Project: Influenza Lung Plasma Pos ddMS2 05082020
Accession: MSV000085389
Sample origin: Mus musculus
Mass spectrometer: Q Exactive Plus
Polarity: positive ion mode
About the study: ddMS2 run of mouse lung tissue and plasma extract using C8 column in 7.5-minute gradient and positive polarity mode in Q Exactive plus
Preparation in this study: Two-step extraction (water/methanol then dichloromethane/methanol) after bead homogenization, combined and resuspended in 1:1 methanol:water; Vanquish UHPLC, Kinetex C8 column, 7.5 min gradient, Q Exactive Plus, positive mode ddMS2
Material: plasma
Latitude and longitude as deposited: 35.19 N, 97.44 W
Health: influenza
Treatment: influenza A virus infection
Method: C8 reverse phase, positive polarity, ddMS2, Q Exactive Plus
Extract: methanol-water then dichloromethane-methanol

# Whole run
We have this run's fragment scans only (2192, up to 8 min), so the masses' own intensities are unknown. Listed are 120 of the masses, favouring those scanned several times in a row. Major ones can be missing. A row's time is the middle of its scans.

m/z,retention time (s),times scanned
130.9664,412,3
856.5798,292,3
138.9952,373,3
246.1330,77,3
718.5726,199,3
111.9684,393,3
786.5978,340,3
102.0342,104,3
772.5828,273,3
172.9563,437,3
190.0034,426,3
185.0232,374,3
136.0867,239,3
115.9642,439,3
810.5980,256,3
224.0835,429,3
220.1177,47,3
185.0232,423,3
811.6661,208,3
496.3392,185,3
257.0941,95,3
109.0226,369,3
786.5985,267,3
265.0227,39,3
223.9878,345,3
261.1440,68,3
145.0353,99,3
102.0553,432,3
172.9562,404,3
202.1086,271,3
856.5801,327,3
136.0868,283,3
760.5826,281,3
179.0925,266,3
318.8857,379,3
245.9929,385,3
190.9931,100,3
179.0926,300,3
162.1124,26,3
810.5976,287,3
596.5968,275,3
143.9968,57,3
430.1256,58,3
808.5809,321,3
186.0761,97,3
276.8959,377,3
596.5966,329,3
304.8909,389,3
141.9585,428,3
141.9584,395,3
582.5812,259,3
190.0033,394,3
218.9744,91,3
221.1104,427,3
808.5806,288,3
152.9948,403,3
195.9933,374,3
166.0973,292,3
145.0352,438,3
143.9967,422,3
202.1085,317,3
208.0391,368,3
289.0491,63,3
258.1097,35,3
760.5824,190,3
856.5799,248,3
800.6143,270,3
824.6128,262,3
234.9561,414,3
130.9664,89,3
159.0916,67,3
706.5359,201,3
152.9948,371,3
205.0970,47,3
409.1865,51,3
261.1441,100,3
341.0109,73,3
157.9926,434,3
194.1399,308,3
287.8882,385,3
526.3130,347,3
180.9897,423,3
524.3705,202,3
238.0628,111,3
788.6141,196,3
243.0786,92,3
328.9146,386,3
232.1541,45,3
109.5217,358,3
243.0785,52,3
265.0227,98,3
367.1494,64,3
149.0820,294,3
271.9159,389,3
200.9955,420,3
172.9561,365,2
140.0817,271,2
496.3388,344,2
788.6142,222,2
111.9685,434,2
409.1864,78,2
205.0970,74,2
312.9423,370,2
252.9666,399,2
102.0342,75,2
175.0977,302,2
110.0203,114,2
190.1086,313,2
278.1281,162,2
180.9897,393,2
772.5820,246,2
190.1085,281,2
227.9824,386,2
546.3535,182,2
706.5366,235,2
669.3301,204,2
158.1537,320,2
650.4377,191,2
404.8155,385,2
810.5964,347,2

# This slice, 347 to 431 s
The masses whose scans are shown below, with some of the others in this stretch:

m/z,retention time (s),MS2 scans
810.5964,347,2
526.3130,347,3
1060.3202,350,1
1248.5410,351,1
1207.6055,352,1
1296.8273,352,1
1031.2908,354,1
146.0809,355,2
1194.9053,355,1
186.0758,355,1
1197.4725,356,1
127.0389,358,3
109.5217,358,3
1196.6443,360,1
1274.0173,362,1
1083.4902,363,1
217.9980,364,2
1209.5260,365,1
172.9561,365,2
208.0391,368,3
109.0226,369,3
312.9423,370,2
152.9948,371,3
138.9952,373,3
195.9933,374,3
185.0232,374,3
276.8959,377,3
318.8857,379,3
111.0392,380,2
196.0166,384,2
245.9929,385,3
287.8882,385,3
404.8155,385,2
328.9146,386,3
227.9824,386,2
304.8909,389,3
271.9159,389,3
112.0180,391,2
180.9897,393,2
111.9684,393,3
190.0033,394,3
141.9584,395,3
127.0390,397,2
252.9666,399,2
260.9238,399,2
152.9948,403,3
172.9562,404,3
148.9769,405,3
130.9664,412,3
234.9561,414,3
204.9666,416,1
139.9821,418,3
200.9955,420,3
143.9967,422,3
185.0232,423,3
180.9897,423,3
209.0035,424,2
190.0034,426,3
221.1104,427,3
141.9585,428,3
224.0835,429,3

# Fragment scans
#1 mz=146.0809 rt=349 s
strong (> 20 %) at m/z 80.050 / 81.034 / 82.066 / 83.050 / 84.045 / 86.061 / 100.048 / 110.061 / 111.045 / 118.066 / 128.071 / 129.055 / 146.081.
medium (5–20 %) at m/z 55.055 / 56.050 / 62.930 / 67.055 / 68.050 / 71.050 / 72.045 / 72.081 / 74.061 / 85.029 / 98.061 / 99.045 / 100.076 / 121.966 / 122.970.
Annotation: Ion formula C6H12NO3+; adduct and structure open.
Fragment ions: m/z 55.055 C4H7+ (C2H5NO3 lost) | m/z 56.050 C3H6N+ (C3H6O3 lost) | m/z 67.055 C5H7+ (CH5NO3 lost) | m/z 68.050 C4H6N+ (C2H6O3 lost) | m/z 71.050 C4H7O+ (C2H5NO2 lost) | m/z 72.045 C3H6NO+ (C3H6O2 lost) | m/z 72.081 C4H10N+ (C2H2O3 lost) | m/z 74.061 C3H8NO+ (C3H4O2 lost) | m/z 80.050 C5H6N+ | m/z 81.034 C5H5O+ | m/z 82.066 C5H8N+ (CH2O2 + H2O lost) | m/z 83.050 C5H7O+ (CH5NO2 lost) | m/z 84.045 C4H6NO+ (C2H6O2 lost) | m/z 85.029 C4H5O2+ (C2H7NO lost) | m/z 86.061 C4H8NO+ (C2H4O2 lost) | m/z 98.061 C5H8NO+ (CH4O2 lost) | m/z 99.045 C5H7O2+ (CH5NO lost) | m/z 100.076 C5H10NO+ (CH2O2 lost) | m/z 110.061 C6H8NO+ (2 H2O lost) | m/z 111.045 C6H7O2+ (H2O + NH3 lost) | m/z 128.071 C6H10NO2+ (H2O lost) | m/z 129.055 C6H9O3+ (NH3 lost) | m/z 146.081 C6H12NO3+ (precursor)

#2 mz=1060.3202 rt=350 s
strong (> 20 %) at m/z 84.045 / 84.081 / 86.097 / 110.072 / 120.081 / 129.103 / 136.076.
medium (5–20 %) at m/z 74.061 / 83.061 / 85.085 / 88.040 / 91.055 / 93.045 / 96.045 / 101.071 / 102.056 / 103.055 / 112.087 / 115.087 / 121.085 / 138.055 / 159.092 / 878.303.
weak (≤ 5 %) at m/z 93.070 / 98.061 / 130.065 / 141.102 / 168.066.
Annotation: By mass alone: 159.092 C10H11N2+, 120.081 C8H10N+, 115.087 C5H11N2O+, 112.087 C5H10N3+, 110.072 C5H8N3+, 103.055 C8H7+, 102.056 C4H8NO2+, 101.071 C4H9N2O+, 96.045 C5H6NO+, 93.045 C5H5N2+, 91.055 C7H7+, 88.040 C3H6NO2+, 86.097 C5H12N+, 84.081 C5H10N+, 84.045 C4H6NO+, 83.061 C4H7N2+, 74.061 C3H8NO+. Possible markers: 120.081 (phenylalanine immonium), 110.072 (histidine immonium), 91.055 (benzyl or tropylium).

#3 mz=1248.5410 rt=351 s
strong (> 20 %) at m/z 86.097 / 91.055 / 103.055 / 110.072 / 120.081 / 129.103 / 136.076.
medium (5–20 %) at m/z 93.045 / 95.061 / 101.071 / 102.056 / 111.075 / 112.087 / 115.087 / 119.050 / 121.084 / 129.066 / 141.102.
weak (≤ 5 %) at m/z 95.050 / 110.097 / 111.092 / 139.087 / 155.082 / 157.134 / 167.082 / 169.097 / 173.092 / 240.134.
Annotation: By mass alone: 136.076 C8H10NO+, 129.066 C5H9N2O2+, 120.081 C8H10N+, 115.087 C5H11N2O+, 112.087 C5H10N3+, 110.072 C5H8N3+, 103.055 C8H7+, 102.056 C4H8NO2+, 101.071 C4H9N2O+, 95.061 C5H7N2+, 93.045 C5H5N2+, 91.055 C7H7+, 86.097 C5H12N+. Possible markers: 136.076 (tyrosine immonium), 120.081 (phenylalanine immonium), 110.072 (histidine immonium).

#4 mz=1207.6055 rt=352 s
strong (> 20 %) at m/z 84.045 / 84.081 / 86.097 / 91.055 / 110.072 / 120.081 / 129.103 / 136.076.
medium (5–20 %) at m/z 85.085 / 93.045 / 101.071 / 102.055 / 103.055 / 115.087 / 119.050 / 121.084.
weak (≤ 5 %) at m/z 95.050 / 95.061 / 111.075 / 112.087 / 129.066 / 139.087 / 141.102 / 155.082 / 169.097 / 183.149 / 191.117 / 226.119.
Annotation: By mass alone: 120.081 C8H10N+, 115.087 C5H11N2O+, 110.072 C5H8N3+, 103.055 C8H7+, 102.055 C4H8NO2+, 101.071 C4H9N2O+, 93.045 C5H5N2+, 91.055 C7H7+, 86.097 C5H12N+, 84.081 C5H10N+, 84.045 C4H6NO+. Possible markers: 120.081 (phenylalanine immonium), 110.072 (histidine immonium), 91.055 (benzyl or tropylium).

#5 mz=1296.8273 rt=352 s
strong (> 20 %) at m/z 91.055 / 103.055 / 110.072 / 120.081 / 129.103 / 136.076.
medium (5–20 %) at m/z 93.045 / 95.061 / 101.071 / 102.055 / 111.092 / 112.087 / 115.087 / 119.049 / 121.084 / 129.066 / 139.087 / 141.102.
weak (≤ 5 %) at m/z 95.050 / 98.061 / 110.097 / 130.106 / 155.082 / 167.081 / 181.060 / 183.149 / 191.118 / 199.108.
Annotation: By mass alone: 139.087 C7H11N2O+, 129.066 C5H9N2O2+, 120.081 C8H10N+, 115.087 C5H11N2O+, 112.087 C5H10N3+, 111.092 C6H11N2+, 110.072 C5H8N3+, 103.055 C8H7+, 102.055 C4H8NO2+, 101.071 C4H9N2O+, 95.061 C5H7N2+, 93.045 C5H5N2+, 91.055 C7H7+. Possible markers: 120.081 (phenylalanine immonium), 110.072 (histidine immonium), 91.055 (benzyl or tropylium).

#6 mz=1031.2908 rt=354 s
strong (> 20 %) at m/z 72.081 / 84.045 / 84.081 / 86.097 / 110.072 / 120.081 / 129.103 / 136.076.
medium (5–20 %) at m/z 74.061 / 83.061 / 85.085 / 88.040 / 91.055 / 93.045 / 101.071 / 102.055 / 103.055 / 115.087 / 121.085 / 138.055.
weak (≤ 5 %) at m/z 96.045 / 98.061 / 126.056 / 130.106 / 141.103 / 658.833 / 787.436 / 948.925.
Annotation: By mass alone: 129.103 C6H13N2O+, 120.081 C8H10N+, 115.087 C5H11N2O+, 110.072 C5H8N3+, 103.055 C8H7+, 102.055 C4H8NO2+, 101.071 C4H9N2O+, 93.045 C5H5N2+, 91.055 C7H7+, 88.040 C3H6NO2+, 86.097 C5H12N+, 84.081 C5H10N+, 84.045 C4H6NO+, 83.061 C4H7N2+, 74.061 C3H8NO+, 72.081 C4H10N+. Possible markers: 120.081 (phenylalanine immonium), 110.072 (histidine immonium), 91.055 (benzyl or tropylium).

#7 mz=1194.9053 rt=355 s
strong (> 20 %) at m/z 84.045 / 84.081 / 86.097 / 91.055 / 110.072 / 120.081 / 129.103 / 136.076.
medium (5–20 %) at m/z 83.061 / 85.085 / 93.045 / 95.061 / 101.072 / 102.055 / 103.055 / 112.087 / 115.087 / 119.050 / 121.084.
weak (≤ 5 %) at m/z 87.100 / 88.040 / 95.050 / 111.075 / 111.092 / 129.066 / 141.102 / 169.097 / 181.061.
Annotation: By mass alone: 120.081 C8H10N+, 115.087 C5H11N2O+, 112.087 C5H10N3+, 110.072 C5H8N3+, 103.055 C8H7+, 102.055 C4H8NO2+, 101.072 C4H9N2O+, 95.061 C5H7N2+, 93.045 C5H5N2+, 91.055 C7H7+, 86.097 C5H12N+, 84.081 C5H10N+, 84.045 C4H6NO+, 83.061 C4H7N2+. Possible markers: 120.081 (phenylalanine immonium), 110.072 (histidine immonium), 91.055 (benzyl or tropylium).

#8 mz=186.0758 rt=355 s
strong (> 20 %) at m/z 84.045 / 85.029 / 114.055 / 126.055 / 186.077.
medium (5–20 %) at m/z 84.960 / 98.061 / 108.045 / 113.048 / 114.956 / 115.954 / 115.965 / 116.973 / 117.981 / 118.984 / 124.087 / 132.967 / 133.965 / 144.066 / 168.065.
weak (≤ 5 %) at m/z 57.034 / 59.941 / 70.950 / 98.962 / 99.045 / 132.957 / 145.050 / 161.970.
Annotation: Ion formula C8H12NO4+; adduct and structure open.
Fragment ions: m/z 84.045 C4H6NO+ (C4H6O3 lost) | m/z 85.029 C4H5O2+ (C4H7NO2 lost) | m/z 98.061 C5H8NO+ (C3H4O3 lost) | m/z 99.045 C5H7O2+ (C3H5NO2 lost) | m/z 108.045 C6H6NO+ (C2H6O3 lost) | m/z 114.055 C5H8NO2+ (C3H4O2 lost) | m/z 126.055 C6H8NO2+ (C2H4O2 lost) | m/z 144.066 C6H10NO3+ (C2H2O lost) | m/z 145.050 C6H9O4+ (C2H3N lost) | m/z 168.065 C8H10NO3+ (H2O lost) | m/z 186.077 C8H12NO4+ (precursor)

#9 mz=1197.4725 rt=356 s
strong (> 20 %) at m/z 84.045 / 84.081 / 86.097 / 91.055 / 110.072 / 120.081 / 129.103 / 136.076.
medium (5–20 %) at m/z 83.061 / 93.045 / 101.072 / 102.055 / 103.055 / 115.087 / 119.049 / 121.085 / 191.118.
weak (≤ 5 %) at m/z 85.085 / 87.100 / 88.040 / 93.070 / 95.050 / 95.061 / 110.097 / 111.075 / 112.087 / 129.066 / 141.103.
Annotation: By mass alone: 120.081 C8H10N+, 115.087 C5H11N2O+, 110.072 C5H8N3+, 103.055 C8H7+, 102.055 C4H8NO2+, 101.072 C4H9N2O+, 93.045 C5H5N2+, 91.055 C7H7+, 86.097 C5H12N+, 84.081 C5H10N+, 84.045 C4H6NO+, 83.061 C4H7N2+. Possible markers: 120.081 (phenylalanine immonium), 110.072 (histidine immonium), 91.055 (benzyl or tropylium).

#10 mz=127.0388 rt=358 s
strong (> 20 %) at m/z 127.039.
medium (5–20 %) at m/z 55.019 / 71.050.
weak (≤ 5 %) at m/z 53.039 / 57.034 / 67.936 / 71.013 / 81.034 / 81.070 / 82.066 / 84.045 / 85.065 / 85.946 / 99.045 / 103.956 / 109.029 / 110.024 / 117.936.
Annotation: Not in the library, but it fragments like 4-Hydroxy-2,5-Dimethylfuran-3(2h)-One (CC1=C(O)C(=O)C(C)O1) offset by -2.0157 = -H2. Formula C6H6O3, [M+H]+. Treat the relationship as a lead only.
Fragment ions: m/z 53.039 C4H5+ (C2H2O3 lost) | m/z 55.019 C3H3O+ (C3H4O2 lost) | m/z 57.034 C3H5O+ (C3H2O2 lost) | m/z 71.050 C4H7O+ (C2O2 lost) | m/z 81.034 C5H5O+ (CH2O2 lost) | m/z 99.045 C5H7O2+ (CO lost) | m/z 109.029 C6H5O2+ (H2O lost) | m/z 127.039 C6H7O3+ (precursor)

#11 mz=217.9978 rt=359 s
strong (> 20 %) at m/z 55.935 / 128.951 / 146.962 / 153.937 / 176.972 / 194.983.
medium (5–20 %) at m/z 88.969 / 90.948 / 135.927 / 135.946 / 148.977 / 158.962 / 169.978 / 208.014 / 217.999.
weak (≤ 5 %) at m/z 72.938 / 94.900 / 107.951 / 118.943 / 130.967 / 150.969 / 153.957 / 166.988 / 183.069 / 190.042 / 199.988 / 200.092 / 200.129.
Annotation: Reads as inorganic or metal-containing ion.

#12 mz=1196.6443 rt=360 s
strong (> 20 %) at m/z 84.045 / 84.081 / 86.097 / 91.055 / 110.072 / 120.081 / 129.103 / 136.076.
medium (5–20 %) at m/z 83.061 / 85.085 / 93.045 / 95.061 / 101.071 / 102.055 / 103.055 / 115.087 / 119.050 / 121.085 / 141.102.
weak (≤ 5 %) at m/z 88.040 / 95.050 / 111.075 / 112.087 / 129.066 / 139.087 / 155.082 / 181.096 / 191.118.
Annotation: By mass alone: 120.081 C8H10N+, 115.087 C5H11N2O+, 110.072 C5H8N3+, 103.055 C8H7+, 102.055 C4H8NO2+, 101.071 C4H9N2O+, 95.061 C5H7N2+, 93.045 C5H5N2+, 91.055 C7H7+, 86.097 C5H12N+, 84.081 C5H10N+, 84.045 C4H6NO+, 83.061 C4H7N2+. Possible markers: 120.081 (phenylalanine immonium), 110.072 (histidine immonium), 91.055 (benzyl or tropylium).

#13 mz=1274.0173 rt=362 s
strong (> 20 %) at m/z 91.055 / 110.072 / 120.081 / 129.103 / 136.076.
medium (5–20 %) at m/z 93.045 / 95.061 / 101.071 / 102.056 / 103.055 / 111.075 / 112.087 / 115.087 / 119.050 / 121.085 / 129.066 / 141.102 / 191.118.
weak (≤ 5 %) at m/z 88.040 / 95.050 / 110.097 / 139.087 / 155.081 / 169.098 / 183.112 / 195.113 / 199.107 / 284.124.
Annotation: By mass alone: 129.066 C5H9N2O2+, 120.081 C8H10N+, 115.087 C5H11N2O+, 112.087 C5H10N3+, 110.072 C5H8N3+, 103.055 C8H7+, 102.056 C4H8NO2+, 101.071 C4H9N2O+, 95.061 C5H7N2+, 93.045 C5H5N2+, 91.055 C7H7+. Possible markers: 120.081 (phenylalanine immonium), 110.072 (histidine immonium), 91.055 (benzyl or tropylium).

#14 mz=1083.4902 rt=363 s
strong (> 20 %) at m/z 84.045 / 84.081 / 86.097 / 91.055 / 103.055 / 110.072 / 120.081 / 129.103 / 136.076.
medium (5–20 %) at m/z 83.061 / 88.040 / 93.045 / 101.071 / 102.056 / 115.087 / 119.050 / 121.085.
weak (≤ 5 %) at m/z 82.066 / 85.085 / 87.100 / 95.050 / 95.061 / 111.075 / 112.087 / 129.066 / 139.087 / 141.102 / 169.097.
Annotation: By mass alone: 136.076 C8H10NO+, 129.103 C6H13N2O+, 120.081 C8H10N+, 115.087 C5H11N2O+, 110.072 C5H8N3+, 103.055 C8H7+, 102.056 C4H8NO2+, 101.071 C4H9N2O+, 93.045 C5H5N2+, 91.055 C7H7+, 88.040 C3H6NO2+, 86.097 C5H12N+, 84.081 C5H10N+, 84.045 C4H6NO+, 83.061 C4H7N2+. Possible markers: 136.076 (tyrosine immonium), 120.081 (phenylalanine immonium), 110.072 (histidine immonium).

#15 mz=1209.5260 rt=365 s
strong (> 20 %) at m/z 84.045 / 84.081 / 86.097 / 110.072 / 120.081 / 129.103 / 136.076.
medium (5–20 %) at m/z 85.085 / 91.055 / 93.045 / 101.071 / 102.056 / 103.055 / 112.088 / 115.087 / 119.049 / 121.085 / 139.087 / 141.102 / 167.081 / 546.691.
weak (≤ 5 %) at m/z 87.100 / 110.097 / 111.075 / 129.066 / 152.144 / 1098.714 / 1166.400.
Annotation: By mass alone: 139.087 C7H11N2O+, 120.081 C8H10N+, 115.087 C5H11N2O+, 110.072 C5H8N3+, 103.055 C8H7+, 102.056 C4H8NO2+, 101.071 C4H9N2O+, 93.045 C5H5N2+, 91.055 C7H7+, 86.097 C5H12N+, 84.081 C5H10N+, 84.045 C4H6NO+. Possible markers: 120.081 (phenylalanine immonium), 110.072 (histidine immonium), 91.055 (benzyl or tropylium).

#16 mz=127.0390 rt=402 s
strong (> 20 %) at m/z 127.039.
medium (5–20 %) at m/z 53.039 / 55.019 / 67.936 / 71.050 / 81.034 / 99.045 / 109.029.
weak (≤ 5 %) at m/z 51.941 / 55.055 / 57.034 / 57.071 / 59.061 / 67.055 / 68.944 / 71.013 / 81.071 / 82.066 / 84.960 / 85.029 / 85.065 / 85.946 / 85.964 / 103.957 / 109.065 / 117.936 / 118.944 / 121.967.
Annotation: Ion formula C6H7O3+; adduct and structure open. Likely class: Pyrans.
Fragment ions: m/z 53.039 C4H5+ (C2H2O3 lost) | m/z 55.019 C3H3O+ (C3H4O2 lost) | m/z 55.055 C4H7+ (C2O3 lost) | m/z 57.034 C3H5O+ (C3H2O2 lost) | m/z 71.013 C3H3O2+ (C3H4O lost) | m/z 71.050 C4H7O+ (C2O2 lost) | m/z 81.034 C5H5O+ (CH2O2 lost) | m/z 85.029 C4H5O2+ (C2H2O lost) | m/z 99.045 C5H7O2+ (CO lost) | m/z 109.029 C6H5O2+ (H2O lost) | m/z 127.039 C6H7O3+ (precursor)

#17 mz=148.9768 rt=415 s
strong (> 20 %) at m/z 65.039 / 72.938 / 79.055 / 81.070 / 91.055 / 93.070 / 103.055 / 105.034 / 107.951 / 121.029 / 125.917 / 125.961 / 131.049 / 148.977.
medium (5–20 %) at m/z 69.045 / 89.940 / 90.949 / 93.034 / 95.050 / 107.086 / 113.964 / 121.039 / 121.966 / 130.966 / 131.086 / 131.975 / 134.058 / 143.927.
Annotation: Reads as inorganic or metal-containing ion. This scan alone may not settle the call.

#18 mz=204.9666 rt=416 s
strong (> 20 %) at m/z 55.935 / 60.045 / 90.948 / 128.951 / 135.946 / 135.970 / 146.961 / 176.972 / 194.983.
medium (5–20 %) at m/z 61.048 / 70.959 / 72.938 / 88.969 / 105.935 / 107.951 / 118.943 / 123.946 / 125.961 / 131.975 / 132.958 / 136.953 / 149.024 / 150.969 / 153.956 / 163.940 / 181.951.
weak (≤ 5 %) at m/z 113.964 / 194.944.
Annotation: Reads as inorganic or metal-containing ion.

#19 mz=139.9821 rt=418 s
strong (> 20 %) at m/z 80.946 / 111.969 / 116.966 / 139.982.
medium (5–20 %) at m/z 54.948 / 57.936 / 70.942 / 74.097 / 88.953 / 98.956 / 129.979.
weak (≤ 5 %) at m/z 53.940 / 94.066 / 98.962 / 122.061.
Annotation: Reads as inorganic or metal-containing ion.

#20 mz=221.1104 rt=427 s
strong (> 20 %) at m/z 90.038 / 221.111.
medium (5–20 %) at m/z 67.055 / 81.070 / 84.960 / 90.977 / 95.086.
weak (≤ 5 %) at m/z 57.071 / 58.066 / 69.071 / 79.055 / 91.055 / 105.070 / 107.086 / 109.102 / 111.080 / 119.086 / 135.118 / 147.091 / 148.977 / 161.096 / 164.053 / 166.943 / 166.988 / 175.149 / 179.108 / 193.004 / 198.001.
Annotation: Xylazine, Cc1cccc(C)c1NC1=NCCCS1 or a close isomer (C12H16N2S, [M+H]+). Likely class: Benzene and substituted derivatives.
Possible structures for C12H16N2S [M+H]+ (probability): Xylazine, Cc1cccc(C)c1NC1=NCCCS1 37% | not listed 63%
Fragment ions: m/z 57.071 C4H9+ (C8H8N2S lost) | m/z 58.066 C3H8N+ (C9H9NS lost) | m/z 67.055 C5H7+ (C7H10N2S lost) | m/z 69.071 C5H9+ (C7H8N2S lost) | m/z 79.055 C6H7+ (C6H10N2S lost) | m/z 81.070 C6H9+ (C6H8N2S lost) | m/z 90.038 C3H8NS+ (C9H9N lost) | m/z 91.055 C7H7+ (C5H10N2S lost) | m/z 95.086 C7H11+ (C5H6N2S lost) | m/z 105.070 C8H9+ (C4H8N2S lost) | m/z 107.086 C8H11+ (C4H6N2S lost) | m/z 109.102 C8H13+ (C4H4N2S lost) | m/z 119.086 C9H11+ (C3H6N2S lost) | m/z 135.118 C10H15+ (C2H2N2S lost) | m/z 221.111 C12H17N2S+ (precursor)

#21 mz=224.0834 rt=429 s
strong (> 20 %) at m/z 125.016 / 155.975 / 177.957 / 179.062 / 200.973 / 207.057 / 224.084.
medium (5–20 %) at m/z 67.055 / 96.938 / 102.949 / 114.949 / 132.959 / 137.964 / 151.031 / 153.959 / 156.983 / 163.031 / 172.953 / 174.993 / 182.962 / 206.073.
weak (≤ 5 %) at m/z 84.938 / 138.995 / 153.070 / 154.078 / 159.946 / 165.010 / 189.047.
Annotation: Ion formula C12H15ClNO+; adduct and structure open. Likely class: Benzene and substituted derivatives.
Fragment ions: m/z 67.055 C5H7+ (C7H8ClNO lost) | m/z 125.016 C7H6Cl+ (C5H9NO lost) | m/z 151.031 C9H8Cl+ (C3H7NO lost) | m/z 163.031 C10H8Cl+ (C2H7NO lost) | m/z 165.010 C9H6ClO+ (C3H9N lost) | m/z 179.062 C11H12Cl+ (CH3NO lost) | m/z 189.047 C12H10Cl+ (H2O + NH3 lost) | m/z 206.073 C12H13ClN+ (H2O lost) | m/z 207.057 C12H12ClO+ (NH3 lost) | m/z 224.084 C12H15ClNO+ (precursor)

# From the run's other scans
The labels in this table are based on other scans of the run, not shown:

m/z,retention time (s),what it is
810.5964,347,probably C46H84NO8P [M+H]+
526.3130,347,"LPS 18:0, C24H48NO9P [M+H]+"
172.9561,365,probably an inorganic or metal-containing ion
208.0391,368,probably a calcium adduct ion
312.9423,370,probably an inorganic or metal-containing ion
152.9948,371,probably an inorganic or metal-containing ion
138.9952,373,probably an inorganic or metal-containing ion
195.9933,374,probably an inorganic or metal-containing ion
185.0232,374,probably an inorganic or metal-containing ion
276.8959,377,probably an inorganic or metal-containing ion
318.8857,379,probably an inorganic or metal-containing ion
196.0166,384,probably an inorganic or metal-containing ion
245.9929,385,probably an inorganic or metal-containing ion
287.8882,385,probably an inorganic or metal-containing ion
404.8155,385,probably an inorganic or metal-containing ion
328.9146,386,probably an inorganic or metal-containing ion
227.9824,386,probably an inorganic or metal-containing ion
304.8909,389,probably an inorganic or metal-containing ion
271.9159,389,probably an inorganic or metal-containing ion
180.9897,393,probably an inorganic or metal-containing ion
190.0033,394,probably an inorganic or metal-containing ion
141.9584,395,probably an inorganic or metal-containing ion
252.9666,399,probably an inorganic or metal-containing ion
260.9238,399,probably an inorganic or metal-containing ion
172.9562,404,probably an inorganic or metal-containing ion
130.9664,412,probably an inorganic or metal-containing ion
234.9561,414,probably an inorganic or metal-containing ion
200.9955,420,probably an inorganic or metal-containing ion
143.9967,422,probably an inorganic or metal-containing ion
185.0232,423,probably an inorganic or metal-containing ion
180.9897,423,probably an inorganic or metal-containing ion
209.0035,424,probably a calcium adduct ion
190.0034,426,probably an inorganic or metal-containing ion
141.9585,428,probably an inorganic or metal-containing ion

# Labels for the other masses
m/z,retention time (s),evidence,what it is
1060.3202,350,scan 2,unknown
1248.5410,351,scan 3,unknown
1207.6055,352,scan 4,unknown
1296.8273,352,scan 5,unknown
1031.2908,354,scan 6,unknown
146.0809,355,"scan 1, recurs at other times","C6H12NO3+ (perhaps background, or a peak's tail)"
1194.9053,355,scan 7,unknown
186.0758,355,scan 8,C8H12NO4+
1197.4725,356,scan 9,unknown
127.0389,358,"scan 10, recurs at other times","probably C6H6O3 [M+H]+ (perhaps background, or a peak's tail)"
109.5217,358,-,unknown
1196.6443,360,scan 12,unknown
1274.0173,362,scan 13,unknown
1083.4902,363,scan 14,unknown
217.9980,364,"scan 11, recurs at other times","probably an inorganic or metal-containing ion (perhaps background, or a peak's tail)"
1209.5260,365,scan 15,unknown
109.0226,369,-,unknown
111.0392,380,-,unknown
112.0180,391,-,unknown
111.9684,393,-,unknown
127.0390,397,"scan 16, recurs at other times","C6H7O3+ (perhaps background, or a peak's tail)"
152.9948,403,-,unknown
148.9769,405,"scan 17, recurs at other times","probably an inorganic or metal-containing ion (perhaps background, or a peak's tail)"
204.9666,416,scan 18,probably an inorganic or metal-containing ion
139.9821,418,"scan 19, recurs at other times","probably an inorganic or metal-containing ion (perhaps background, or a peak's tail)"
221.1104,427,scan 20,"Xylazine or an isomer, C12H16N2S [M+H]+"
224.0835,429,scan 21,C12H15ClNO+